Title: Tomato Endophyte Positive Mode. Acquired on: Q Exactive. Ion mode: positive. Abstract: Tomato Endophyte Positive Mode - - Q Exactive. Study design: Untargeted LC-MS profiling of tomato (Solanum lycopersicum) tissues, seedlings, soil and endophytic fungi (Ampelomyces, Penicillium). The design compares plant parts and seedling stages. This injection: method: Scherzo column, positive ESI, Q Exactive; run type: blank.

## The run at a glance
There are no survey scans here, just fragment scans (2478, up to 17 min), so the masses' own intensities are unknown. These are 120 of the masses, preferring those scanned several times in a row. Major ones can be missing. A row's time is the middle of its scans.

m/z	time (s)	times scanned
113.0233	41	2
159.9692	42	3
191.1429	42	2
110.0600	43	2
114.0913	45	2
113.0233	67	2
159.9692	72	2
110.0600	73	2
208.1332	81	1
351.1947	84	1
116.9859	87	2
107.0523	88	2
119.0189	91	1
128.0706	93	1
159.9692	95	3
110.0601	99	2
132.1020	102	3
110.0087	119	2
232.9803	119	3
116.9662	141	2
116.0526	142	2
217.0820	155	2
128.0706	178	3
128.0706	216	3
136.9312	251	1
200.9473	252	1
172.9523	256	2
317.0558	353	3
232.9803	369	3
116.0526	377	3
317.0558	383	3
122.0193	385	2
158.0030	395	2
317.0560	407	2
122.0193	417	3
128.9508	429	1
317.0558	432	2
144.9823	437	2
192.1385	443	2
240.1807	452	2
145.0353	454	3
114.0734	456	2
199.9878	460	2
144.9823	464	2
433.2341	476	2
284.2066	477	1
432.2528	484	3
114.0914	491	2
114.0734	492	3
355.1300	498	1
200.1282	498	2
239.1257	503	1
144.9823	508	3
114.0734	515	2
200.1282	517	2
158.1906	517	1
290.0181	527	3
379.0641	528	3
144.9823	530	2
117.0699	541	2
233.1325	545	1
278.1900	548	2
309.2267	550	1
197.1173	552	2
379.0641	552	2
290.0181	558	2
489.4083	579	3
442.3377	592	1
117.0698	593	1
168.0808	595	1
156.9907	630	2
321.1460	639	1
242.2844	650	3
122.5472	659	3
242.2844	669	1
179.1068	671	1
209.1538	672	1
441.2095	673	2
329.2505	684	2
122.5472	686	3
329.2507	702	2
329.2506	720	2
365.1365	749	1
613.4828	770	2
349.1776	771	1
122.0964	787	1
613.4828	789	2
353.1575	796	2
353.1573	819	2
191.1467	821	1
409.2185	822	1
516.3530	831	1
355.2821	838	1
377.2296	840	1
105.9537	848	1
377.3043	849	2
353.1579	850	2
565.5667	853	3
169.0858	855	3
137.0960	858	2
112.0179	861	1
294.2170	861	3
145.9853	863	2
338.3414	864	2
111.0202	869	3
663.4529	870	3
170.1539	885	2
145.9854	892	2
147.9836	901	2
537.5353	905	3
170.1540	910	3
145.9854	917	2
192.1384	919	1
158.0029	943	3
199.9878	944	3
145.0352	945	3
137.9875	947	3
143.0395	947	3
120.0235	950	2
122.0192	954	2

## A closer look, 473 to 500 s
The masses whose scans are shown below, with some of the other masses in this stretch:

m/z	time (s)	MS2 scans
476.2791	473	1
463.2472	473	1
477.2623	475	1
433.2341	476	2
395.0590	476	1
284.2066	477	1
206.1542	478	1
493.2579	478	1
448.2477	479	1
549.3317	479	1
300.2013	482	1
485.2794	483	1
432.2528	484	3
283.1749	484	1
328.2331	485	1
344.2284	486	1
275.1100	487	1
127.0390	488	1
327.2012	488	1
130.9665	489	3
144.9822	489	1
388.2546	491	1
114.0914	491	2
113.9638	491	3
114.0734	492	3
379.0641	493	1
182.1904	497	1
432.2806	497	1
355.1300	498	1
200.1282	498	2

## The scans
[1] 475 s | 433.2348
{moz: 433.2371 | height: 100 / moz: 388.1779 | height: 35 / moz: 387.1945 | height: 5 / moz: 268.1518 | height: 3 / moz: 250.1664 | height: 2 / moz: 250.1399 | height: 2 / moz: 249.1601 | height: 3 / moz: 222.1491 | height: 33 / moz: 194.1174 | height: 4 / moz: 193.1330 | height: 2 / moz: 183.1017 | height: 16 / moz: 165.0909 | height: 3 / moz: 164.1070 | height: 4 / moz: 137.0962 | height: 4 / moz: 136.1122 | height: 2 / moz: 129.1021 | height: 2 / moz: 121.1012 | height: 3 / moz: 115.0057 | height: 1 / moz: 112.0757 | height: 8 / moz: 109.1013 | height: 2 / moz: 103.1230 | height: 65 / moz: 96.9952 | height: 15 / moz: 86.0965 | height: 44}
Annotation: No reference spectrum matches. No confident formula. Neutral losses: C2H7N to 388.1779. Fragments with one fitting formula: 164.1070 C10H14NO+, 137.0962 C9H13O+, 112.0757 C6H10NO+, 103.1230 C5H15N2+, 86.0965 C5H12N+. Often a marker: 86.0965 (leucine or isoleucine immonium); isomers are possible.

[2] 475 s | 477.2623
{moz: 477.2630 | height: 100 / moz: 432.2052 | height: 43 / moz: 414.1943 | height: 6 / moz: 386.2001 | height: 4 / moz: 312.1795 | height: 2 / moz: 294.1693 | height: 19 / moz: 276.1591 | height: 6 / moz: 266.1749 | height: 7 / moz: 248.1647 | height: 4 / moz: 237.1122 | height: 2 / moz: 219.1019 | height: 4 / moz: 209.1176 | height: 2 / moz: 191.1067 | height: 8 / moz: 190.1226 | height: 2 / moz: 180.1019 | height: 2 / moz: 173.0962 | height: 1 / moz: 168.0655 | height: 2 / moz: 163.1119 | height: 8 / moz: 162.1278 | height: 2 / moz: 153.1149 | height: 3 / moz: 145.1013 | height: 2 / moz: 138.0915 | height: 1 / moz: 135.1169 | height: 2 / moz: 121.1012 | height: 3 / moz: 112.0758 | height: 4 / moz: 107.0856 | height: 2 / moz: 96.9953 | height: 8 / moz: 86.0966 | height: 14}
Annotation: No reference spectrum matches. No confident formula. Neutral losses: C2H7N to 432.2052. Fragments with one fitting formula: 163.1119 C11H15O+, 145.1013 C11H13+, 121.1012 C9H13+, 112.0758 C6H10NO+, 86.0966 C5H12N+. Often a marker: 86.0966 (leucine or isoleucine immonium); isomers are possible.

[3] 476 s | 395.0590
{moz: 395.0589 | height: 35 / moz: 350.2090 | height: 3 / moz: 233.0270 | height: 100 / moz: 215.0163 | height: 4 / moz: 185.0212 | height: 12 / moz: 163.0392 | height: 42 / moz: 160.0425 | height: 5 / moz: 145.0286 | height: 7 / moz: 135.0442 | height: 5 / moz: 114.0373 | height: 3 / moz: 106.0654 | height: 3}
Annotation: Tentatively 2-O-caffeoylglucaric acid, O=C(C=Cc1ccc(O)c(O)c1)OC(C(=O)O)C(O)C(O)C(O)C(=O)O (C15H16O11, [M+Na]+). Confidence 0.60. Likely class: Organooxygen compounds.
Peak formulas, by exact mass: 135.0442 C8H7O2+ | 145.0286 C9H5O2+ | 163.0392 C9H7O3+ | 185.0212 C9H6NaO3+ | 233.0270 C6H10NaO8+ | 395.0589 C15H16NaO11+ (precursor)
Possible structures for C15H16O11 [M+Na]+ (probability): 2-O-caffeoylglucaric acid, O=C(C=Cc1ccc(O)c(O)c1)OC(C(=O)O)C(O)C(O)C(O)C(=O)O: 60% | O=C(C=Cc1ccc(O)c(O)c1)OC(=O)C(O)C(O)C(O)C(O)C(=O)O: 4% | other: 36%

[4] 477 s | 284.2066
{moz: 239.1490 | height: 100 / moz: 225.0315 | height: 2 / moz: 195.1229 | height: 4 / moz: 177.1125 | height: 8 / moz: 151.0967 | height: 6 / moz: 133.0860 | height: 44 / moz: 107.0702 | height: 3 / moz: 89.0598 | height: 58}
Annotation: Tentatively 3,6,9,12,15-Pentaoxaheptadecan-1-ol, CCOCCOCCOCCOCCOCCO (C12H26O6, [M+NH4]+). Confidence 0.55. Likely class: Organooxygen compounds.
Peak formulas, by exact mass: 89.0598 C4H9O2+ | 133.0860 C6H13O3+ | 151.0967 C6H15O4+ | 239.1490 C10H23O6+ (C2H7N lost)
Possible structures for C12H26O6 [M+NH4]+ (probability): 3,6,9,12,15-Pentaoxaheptadecan-1-ol, CCOCCOCCOCCOCCOCCO: 55% | other: 45%

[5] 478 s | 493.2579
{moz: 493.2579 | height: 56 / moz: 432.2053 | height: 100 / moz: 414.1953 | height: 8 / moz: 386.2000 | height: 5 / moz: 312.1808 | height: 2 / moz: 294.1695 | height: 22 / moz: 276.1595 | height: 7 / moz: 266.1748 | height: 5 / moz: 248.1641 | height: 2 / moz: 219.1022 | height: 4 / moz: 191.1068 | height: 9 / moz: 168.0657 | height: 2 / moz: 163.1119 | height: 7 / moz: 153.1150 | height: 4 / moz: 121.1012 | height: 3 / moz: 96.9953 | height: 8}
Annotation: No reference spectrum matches. Ranked ion formulas (unconfirmed): C22H41N2O8S+ 0.30. Fragments with one fitting formula: 163.1119 C11H15O+.

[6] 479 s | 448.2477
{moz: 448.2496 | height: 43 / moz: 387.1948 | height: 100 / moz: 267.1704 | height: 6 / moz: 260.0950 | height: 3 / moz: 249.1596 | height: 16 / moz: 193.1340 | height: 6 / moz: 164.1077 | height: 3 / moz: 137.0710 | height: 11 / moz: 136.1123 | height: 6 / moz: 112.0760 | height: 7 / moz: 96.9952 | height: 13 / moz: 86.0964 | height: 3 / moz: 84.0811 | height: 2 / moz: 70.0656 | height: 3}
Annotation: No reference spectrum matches. Ranked ion formulas (unconfirmed): C20H38N3O6S+ 0.25. Fragments with one fitting formula: 137.0710 C7H9N2O+, 136.1123 C9H14N+, 112.0760 C6H10NO+.

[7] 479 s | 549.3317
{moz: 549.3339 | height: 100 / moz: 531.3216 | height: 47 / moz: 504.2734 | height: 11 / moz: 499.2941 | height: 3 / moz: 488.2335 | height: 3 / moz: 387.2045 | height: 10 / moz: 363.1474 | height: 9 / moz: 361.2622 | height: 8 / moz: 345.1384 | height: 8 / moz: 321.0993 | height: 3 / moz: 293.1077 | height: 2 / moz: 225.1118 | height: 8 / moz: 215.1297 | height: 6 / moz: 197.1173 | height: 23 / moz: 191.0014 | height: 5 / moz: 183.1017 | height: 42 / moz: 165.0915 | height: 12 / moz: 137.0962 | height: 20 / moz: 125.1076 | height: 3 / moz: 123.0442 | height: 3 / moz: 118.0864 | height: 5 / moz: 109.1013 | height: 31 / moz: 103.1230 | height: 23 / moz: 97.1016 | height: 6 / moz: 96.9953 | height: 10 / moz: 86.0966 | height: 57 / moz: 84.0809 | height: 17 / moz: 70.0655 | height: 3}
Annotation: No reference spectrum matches. Ranked ion formulas (unconfirmed): C33H45N2O5+ 0.67. The first would be C33H44N2O5 as [M+H]+. If C33H45N2O5+: assigned ions: 531.3216 C33H43N2O4+, 504.2734 C31H38NO5+, 293.1077 C21H13N2+, 225.1118 C12H17O4+, 197.1173 C11H17O3+, 183.1017 C10H15O3+, 165.0915 C10H13O2+, 137.0962 C9H13O+, 125.1076 C7H13N2+, 123.0442 C7H7O2+, 118.0864 C5H12NO2+, 109.1013 C8H13+, 103.1230 C5H15N2+, 97.1016 C7H13+, 86.0966 C5H12N+, 84.0809 C5H10N+, 70.0655 C4H8N+. Neutral losses: H2O to 531.3216, C2H7N to 504.2734.

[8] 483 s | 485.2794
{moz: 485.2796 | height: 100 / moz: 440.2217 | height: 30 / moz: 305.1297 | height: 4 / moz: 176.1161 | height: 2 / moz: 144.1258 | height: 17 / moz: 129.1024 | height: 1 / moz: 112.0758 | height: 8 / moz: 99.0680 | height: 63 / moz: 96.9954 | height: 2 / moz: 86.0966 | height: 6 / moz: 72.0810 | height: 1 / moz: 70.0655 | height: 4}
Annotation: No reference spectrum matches. Ranked ion formulas (unconfirmed): C23H41N4O5S+ 0.17; C31H37N2O3+ 0.12. Neutral losses: C2H7N to 440.2217. Fragments with one fitting formula: 112.0758 C6H10NO+, 86.0966 C5H12N+, 70.0655 C4H8N+.

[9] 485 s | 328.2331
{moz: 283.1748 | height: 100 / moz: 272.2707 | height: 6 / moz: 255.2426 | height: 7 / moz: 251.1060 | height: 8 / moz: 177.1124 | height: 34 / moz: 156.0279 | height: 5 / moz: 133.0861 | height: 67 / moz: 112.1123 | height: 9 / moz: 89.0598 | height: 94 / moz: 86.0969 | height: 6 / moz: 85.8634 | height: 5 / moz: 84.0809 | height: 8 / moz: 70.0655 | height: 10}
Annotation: Tentatively CCOCCOCCOCCOCCOCCOCCO (C14H30O7, [M+NH4]+). Confidence 0.61. Likely class: Organooxygen compounds.
Peak formulas, by exact mass: 89.0598 C4H9O2+ | 133.0861 C6H13O3+ | 177.1124 C8H17O4+ | 283.1748 C12H27O7+ (C2H7N lost)
Possible structures for C14H30O7 [M+NH4]+ (probability): CCOCCOCCOCCOCCOCCOCCO: 61% | other: 39%

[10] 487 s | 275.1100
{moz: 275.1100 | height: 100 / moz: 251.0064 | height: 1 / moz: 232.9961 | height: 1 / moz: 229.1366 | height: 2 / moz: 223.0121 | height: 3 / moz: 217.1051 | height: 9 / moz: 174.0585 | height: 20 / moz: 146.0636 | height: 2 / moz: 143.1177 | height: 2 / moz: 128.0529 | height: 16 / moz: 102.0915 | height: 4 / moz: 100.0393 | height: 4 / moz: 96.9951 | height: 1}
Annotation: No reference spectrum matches. No confident formula. Fragments with one fitting formula: 143.1177 C7H15N2O+, 102.0915 C5H12NO+, 100.0393 C4H6NO2+.

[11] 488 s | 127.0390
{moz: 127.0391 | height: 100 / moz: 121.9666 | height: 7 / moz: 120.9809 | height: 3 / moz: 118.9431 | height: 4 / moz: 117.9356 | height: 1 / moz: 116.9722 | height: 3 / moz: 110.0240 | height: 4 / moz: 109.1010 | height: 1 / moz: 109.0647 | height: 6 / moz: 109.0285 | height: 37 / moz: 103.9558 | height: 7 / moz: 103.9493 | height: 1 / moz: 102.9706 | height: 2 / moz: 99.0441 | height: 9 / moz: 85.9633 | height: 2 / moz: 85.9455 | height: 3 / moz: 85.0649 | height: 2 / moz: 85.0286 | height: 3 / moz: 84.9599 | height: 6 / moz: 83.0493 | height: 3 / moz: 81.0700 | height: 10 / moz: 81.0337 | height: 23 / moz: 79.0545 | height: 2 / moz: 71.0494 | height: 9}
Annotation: Ion formula C6H7O3+; adduct and structure open. This scan alone may not settle the call. Confidence 0.98.
Peak formulas, by exact mass: 71.0494 C4H7O+ (C2O2 lost) | 81.0337 C5H5O+ (CH2O2 lost) | 83.0493 C5H7O+ (CO2 lost) | 85.0286 C4H5O2+ (C2H2O lost) | 99.0441 C5H7O2+ (CO lost) | 109.0285 C6H5O2+ (H2O lost) | 127.0391 C6H7O3+ (precursor)

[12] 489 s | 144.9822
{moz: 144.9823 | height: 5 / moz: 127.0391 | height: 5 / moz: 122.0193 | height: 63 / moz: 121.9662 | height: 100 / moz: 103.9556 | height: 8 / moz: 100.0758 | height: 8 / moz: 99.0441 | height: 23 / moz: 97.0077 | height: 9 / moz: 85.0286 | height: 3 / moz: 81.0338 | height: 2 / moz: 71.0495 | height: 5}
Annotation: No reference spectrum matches. No confident formula.

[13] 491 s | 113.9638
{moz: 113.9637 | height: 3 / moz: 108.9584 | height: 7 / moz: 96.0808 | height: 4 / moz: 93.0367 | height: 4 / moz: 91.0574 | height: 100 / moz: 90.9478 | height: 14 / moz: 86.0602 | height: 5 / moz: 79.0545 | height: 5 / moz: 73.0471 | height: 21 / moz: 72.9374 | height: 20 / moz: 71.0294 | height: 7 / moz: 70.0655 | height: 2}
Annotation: Probably not a sample metabolite as such: iron adduct ion, FeC2H4NO+. This scan alone may not settle the call. Confidence 0.95.

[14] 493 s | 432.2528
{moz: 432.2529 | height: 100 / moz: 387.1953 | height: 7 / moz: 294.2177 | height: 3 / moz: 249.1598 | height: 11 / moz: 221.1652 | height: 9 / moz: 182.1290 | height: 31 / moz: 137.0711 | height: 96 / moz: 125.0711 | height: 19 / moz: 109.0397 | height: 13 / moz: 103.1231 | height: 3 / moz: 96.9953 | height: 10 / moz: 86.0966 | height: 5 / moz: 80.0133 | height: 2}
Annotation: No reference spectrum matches. Ranked ion formulas (unconfirmed): C20H38N3O5S+ 0.84. The first would be C20H37N3O5S as [M+H]+. If C20H38N3O5S+: peaks explained: 387.1953 C18H31N2O5S+, 249.1598 C14H21N2O2+, 221.1652 C13H21N2O+, 182.1290 C9H16N3O+, 137.0711 C7H9N2O+, 125.0711 C6H9N2O+, 109.0397 C5H5N2O+, 96.9953 CH5O3S+, 86.0966 C5H12N+.

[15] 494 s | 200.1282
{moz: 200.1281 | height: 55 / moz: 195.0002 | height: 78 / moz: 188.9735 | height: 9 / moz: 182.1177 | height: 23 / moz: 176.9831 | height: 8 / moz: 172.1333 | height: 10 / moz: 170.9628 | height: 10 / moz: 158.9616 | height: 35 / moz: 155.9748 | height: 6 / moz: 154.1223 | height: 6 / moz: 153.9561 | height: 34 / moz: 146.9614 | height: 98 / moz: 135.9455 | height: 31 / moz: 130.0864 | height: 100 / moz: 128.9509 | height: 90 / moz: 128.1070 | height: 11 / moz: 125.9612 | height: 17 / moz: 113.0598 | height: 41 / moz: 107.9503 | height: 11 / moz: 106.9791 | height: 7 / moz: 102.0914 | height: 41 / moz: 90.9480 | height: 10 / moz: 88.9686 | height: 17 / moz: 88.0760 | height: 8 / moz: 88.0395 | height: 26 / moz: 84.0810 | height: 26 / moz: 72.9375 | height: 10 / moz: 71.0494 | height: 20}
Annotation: Ion formula C10H18NO3+; adduct and structure open. This scan alone may not settle the call. Some main peaks are unassigned, so the spectrum may be mixed.

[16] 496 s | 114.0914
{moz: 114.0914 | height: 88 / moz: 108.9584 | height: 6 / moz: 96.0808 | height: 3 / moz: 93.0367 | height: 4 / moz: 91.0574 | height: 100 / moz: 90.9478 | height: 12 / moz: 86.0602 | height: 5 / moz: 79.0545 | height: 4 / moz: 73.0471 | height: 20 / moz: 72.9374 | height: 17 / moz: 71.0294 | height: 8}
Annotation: Ion formula C6H12NO+; adduct and structure open. May be an in-source fragment. Some main peaks are unassigned, so the spectrum may be mixed.

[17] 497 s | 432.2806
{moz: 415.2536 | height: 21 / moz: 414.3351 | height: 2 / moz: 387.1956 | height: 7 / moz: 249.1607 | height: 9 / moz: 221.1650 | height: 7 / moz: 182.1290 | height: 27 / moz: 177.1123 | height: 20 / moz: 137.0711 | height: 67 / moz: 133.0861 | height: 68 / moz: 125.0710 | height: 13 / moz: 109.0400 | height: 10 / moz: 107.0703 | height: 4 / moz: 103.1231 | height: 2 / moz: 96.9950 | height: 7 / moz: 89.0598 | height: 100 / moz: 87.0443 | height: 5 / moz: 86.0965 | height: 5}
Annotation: Tentatively Nonaethylene glycol, OCCOCCOCCOCCOCCOCCOCCOCCOCCO (C18H38O10, [M+NH4]+). Confidence 0.66. Likely class: Organooxygen compounds.
Peak formulas, by exact mass: 87.0443 C4H7O2+ | 89.0598 C4H9O2+ | 133.0861 C6H13O3+ | 177.1123 C8H17O4+ | 415.2536 C18H39O10+ (NH3 lost)
Possible structures for C18H38O10 [M+NH4]+ (probability): Nonaethylene glycol, OCCOCCOCCOCCOCCOCCOCCOCCOCCO: 66% | other: 34%

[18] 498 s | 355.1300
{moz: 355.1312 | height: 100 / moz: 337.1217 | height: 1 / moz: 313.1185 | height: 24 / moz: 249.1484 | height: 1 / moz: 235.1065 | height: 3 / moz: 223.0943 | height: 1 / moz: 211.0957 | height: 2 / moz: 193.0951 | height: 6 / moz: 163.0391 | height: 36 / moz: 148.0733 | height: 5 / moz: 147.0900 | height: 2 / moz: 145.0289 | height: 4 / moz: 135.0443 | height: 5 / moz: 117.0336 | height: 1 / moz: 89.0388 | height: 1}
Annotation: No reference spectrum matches. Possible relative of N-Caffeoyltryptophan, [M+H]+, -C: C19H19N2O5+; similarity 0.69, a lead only. Ranked ion formulas (unconfirmed): C19H19N2O5+ 0.22. Neutral losses: C2H2O to 313.1185.

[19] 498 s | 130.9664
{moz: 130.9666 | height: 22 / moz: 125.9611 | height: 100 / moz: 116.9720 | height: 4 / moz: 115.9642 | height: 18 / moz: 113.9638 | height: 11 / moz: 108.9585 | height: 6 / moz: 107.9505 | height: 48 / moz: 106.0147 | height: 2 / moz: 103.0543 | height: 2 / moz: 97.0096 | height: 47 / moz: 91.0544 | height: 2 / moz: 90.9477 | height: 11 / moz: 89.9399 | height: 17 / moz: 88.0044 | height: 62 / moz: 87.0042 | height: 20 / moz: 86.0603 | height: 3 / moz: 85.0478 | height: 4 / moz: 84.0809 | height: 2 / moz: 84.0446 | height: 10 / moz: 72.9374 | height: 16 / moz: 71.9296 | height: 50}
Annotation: Probably not a sample metabolite as such: iron adduct ion, FeC2H5NO2+. Confidence 0.97.

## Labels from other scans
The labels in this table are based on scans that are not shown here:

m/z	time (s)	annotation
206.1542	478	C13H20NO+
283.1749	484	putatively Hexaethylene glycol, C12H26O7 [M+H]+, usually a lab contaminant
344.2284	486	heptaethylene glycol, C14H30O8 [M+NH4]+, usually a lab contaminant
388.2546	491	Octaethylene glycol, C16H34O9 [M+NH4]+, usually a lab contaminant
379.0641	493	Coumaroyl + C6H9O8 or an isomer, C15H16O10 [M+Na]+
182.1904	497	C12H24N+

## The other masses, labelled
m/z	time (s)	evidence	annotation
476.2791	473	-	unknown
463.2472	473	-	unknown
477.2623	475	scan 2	unknown
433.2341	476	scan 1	unknown
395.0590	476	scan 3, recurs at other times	tentatively 2-O-caffeoylglucaric acid, C15H16O11 [M+Na]+ (perhaps background, or a peak's tail)
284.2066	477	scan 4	tentatively 3,6,9,12,15-Pentaoxaheptadecan-1-ol, C12H26O6 [M+NH4]+, usually a lab contaminant
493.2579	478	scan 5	unknown
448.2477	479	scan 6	unknown
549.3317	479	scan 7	unknown
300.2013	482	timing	probably [M+NH4]+ of the molecule that gives 283.1749 (putatively Hexaethylene glycol), usually a lab contaminant
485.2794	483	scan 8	unknown
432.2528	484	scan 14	unknown
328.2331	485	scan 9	tentatively CCOCCOCCOCCOCCOCCOCCO, C14H30O7 [M+NH4]+, usually a lab contaminant
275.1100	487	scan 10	unknown
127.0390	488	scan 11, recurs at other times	probably C6H7O3+ (perhaps background, or a peak's tail)
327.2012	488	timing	probably [M+H]+ of the molecule that gives 344.2284 (heptaethylene glycol), usually a lab contaminant
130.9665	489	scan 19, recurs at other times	probably an iron adduct ion (perhaps background, or a peak's tail)
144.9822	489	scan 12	unknown
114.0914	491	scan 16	probably C6H12NO+ (the spectrum may be mixed)
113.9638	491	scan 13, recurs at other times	probably an iron adduct ion (perhaps background, or a peak's tail)
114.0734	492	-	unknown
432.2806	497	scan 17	tentatively Nonaethylene glycol, C18H38O10 [M+NH4]+, usually a lab contaminant
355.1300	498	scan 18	unknown
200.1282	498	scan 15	probably C10H18NO3+ (the spectrum may be mixed)

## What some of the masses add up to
- At 484 s, 2 masses probably come from one molecule, putatively Hexaethylene glycol (C12H26O7), usually a lab contaminant: 283.1749 [M+H]+ and 300.2013 [M+NH4]+.
- At 486 s, 2 masses probably come from one molecule, heptaethylene glycol (C14H30O8), usually a lab contaminant: 344.2284 [M+NH4]+ and 327.2012 [M+H]+.